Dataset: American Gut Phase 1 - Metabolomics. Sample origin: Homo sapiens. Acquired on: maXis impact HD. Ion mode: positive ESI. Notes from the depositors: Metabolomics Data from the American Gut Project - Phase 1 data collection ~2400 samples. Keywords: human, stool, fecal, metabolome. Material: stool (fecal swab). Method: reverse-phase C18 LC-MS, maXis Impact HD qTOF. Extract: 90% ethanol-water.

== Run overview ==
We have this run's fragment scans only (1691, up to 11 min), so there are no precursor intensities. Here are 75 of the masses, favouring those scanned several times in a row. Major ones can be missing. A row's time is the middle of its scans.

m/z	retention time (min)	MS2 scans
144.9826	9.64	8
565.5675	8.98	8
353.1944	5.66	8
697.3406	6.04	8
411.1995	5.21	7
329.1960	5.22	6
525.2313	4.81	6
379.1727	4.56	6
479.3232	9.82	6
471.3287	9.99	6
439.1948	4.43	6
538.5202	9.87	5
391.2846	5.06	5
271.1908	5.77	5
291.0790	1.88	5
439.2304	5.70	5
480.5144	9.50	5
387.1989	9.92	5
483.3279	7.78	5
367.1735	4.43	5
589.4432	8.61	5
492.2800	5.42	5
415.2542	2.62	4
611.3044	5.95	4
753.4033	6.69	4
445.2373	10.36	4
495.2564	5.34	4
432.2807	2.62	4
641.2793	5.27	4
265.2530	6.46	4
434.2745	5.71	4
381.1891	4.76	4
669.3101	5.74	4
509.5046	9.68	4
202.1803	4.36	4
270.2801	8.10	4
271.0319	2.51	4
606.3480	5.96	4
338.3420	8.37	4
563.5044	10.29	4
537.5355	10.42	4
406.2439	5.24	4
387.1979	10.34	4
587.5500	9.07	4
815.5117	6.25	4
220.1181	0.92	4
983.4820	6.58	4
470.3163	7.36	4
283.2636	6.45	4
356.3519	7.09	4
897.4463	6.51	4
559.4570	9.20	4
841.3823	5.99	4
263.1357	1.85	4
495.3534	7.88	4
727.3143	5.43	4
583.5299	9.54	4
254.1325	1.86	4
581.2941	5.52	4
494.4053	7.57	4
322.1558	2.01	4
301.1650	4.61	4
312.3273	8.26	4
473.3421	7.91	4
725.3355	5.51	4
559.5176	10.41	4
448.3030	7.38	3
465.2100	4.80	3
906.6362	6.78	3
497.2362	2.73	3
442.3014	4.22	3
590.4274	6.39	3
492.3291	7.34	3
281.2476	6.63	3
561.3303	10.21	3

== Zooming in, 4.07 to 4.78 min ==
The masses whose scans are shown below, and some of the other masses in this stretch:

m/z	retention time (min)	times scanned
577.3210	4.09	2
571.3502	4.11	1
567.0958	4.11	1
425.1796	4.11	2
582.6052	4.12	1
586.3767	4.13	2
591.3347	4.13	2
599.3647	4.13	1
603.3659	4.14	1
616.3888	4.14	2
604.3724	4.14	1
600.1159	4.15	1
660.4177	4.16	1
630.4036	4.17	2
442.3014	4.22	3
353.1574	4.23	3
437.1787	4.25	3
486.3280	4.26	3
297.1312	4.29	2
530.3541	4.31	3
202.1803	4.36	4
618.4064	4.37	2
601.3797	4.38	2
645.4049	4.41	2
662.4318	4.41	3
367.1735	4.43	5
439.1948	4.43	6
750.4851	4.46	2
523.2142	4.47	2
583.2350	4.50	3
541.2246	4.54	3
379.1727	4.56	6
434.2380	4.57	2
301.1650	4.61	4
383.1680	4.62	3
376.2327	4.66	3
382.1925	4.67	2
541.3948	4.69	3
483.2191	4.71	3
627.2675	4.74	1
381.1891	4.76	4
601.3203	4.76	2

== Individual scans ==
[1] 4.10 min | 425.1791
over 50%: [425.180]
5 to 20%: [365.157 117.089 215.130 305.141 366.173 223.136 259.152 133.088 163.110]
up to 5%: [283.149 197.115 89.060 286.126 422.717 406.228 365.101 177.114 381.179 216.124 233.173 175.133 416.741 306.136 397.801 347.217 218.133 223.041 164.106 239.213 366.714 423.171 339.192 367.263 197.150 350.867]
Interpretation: Mass differences fit C2H4O2 to 365.157. Ion formula probably C19H30NaO9+. A better scan would help confirm this.

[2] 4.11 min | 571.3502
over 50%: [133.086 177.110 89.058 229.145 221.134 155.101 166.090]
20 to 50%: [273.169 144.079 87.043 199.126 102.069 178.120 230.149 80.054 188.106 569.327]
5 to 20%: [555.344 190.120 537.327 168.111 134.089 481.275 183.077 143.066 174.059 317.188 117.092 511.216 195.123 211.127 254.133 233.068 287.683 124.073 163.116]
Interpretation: Ion formula probably C30H51O10+. A better scan would help confirm this.

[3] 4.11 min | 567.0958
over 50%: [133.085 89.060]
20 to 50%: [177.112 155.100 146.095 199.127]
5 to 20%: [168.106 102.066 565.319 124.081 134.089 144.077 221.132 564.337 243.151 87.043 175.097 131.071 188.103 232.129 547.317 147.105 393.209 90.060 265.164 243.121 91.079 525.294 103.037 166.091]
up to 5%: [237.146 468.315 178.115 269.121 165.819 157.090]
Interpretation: By mass alone: 89.060 C4H9O2+, 87.043 C4H7O2+. Possible markers: 89.060 (polyethylene glycol unit). No confident formula. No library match.

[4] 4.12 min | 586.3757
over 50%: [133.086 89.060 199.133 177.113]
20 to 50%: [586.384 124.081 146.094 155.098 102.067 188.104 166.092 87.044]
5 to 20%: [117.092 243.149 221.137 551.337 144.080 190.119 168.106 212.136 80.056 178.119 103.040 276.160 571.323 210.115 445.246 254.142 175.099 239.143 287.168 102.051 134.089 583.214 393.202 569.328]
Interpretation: Mass differences fit H2O + NH3 to 551.337. Ion formula probably C27H56NO12+. A better scan would help confirm this. Estimated probability 0.63.

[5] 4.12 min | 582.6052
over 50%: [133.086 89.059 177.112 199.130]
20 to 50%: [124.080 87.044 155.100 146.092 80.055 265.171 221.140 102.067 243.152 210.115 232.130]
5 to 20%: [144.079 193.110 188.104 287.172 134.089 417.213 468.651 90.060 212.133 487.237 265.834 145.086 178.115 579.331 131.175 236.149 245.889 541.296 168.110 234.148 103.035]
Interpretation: By mass alone: 145.086 C7H13O3+, 89.059 C4H9O2+, 87.044 C4H7O2+. Possible markers: 89.059 (polyethylene glycol unit). No confident formula. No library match.

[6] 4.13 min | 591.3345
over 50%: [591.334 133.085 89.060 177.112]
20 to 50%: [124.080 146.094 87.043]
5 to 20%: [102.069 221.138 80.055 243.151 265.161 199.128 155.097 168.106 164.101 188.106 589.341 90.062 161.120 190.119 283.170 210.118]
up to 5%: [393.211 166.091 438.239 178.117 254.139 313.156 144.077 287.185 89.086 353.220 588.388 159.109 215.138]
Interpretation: By mass alone: 89.060 C4H9O2+, 87.043 C4H7O2+. Possible markers: 89.060 (polyethylene glycol unit). No confident formula. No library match.

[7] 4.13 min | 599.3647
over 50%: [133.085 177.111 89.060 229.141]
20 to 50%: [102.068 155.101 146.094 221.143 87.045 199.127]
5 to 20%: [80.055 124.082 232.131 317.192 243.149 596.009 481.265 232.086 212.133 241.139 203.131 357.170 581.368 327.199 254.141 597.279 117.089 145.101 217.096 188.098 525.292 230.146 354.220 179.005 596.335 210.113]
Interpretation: Ion formula probably C28H55O13+. A better scan would help confirm this. Estimated probability 0.80.
Structure candidates, most likely first: HO-PEG14-OH, OCCOCCOCCOCCOCCOCCOCCOCCOCCOCCOCCOCCOCCOCCO as [M+H-2H2O]+ (0.23) | CCCCCC(=O)OCCOCCOCCOCCOCCOCCOCCOCCOCCOCCC(=O)OC as [M+H]+ (0.05) | CCCCCC(=O)OCCOCCOCCOCCOCCOCCOCCOCCOCCOCCOC(C)=O as [M+H]+ (0.03) | none of these (0.69)

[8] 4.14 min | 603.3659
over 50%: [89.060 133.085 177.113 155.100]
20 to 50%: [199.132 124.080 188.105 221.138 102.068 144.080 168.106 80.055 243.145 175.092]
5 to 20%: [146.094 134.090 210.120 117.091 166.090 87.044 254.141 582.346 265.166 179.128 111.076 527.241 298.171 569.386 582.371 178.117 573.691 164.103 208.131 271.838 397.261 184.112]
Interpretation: By mass alone: 144.080 C10H10N+, 89.060 C4H9O2+, 87.044 C4H7O2+. Possible markers: 89.060 (polyethylene glycol unit). No confident formula. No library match.

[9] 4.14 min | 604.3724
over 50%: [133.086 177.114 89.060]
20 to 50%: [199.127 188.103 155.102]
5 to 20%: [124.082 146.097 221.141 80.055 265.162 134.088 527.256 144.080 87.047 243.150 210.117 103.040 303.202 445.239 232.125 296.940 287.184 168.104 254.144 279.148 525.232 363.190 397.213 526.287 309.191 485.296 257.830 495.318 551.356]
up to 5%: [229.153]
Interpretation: By mass alone: 146.097 C10H12N+, 144.080 C10H10N+, 89.060 C4H9O2+. Possible markers: 89.060 (polyethylene glycol unit). No confident formula. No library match.

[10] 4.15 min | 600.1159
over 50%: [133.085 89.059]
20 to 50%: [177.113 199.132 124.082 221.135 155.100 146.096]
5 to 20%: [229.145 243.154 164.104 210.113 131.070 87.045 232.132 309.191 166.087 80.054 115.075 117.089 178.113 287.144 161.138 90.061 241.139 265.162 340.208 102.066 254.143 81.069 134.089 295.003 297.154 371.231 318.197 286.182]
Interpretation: By mass alone: 146.096 C10H12N+, 102.066 C3H8N3O+, 89.059 C4H9O2+, 87.045 C4H7O2+. Possible markers: 89.059 (polyethylene glycol unit). No confident formula. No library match.

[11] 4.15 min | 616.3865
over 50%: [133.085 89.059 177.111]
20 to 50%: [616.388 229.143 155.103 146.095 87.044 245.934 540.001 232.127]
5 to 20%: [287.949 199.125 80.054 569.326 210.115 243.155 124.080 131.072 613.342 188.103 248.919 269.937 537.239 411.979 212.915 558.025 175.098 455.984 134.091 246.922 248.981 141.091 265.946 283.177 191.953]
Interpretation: Ion formula probably C28H58NO13+. A better scan would help confirm this.

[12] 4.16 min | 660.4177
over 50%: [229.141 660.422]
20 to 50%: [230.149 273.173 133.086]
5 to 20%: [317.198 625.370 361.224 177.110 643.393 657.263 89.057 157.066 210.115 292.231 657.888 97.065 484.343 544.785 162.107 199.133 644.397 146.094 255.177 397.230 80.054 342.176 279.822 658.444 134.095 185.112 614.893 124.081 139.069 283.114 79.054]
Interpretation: By mass alone: 97.065 C6H9O+, 79.054 C6H7+. No confident formula. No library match.

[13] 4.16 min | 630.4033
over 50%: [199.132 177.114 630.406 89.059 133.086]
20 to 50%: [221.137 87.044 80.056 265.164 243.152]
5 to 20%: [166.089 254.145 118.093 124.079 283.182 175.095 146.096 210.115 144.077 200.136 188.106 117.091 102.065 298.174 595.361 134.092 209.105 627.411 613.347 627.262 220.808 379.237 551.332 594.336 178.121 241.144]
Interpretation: Ion formula probably C29H60NO13+. A better scan would help confirm this. Estimated probability 0.82.

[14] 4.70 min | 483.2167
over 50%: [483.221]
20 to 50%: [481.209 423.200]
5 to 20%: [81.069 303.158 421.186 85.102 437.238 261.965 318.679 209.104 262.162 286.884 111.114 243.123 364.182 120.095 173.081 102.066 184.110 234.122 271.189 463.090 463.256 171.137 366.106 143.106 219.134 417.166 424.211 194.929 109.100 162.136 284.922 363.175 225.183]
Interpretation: By mass alone: 109.100 C8H13+, 102.066 C3H8N3O+, 85.102 C6H13+, 81.069 C6H9+. No confident formula. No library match.

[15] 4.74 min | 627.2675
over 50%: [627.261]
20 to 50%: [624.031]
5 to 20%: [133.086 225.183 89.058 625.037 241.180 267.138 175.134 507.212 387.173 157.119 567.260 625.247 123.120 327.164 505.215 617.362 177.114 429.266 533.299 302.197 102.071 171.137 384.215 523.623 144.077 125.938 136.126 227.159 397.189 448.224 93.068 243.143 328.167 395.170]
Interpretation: No confident formula. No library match.

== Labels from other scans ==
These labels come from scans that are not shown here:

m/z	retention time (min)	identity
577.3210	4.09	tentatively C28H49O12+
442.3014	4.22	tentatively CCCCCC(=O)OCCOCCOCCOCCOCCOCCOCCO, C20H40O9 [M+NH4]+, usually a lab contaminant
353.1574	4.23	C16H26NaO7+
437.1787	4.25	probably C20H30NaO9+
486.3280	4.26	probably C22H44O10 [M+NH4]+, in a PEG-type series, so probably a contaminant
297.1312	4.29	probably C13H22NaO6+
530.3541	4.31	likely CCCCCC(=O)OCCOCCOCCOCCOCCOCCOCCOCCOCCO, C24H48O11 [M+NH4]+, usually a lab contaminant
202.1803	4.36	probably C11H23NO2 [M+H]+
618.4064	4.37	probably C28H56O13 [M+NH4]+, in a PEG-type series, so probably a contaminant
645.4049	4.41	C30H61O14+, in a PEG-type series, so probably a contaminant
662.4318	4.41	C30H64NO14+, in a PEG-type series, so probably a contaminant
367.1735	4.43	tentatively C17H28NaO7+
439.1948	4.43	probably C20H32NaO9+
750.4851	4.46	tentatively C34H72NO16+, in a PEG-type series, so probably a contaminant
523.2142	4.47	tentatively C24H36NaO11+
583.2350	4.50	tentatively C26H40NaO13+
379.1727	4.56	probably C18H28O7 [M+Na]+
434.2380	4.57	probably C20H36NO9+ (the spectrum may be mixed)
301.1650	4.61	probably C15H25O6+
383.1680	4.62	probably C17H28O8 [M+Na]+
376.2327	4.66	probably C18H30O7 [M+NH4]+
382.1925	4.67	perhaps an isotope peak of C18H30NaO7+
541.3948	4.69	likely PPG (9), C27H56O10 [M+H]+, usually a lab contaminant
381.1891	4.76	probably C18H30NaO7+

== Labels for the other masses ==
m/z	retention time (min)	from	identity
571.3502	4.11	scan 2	tentatively C30H51O10+
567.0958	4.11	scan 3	no label
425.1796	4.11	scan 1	tentatively C19H30NaO9+
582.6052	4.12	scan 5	no label
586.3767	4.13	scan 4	tentatively C27H56NO12+
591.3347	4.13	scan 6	no label
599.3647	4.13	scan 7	tentatively C28H55O13+
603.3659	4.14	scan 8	no label
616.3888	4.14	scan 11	tentatively C28H58NO13+, in a PEG-type series, so probably a contaminant
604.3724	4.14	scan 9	no label
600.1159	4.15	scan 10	no label
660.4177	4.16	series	probably a PEG-type polymer or detergent, one of a series 44.026 Da apart in neutral mass
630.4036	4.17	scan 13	tentatively C29H60NO13+
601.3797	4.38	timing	probably [M+H]+ of the molecule that gives 618.4064 (C28H56O13), in a PEG-type series, so probably a contaminant
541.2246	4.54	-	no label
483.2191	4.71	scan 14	no label
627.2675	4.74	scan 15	no label
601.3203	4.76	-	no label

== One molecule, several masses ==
- At 4.37 min, 2 masses probably come from one molecule, C28H56O13, in a PEG-type series, so probably a contaminant: 618.4064 [M+NH4]+ and 601.3797 [M+H]+.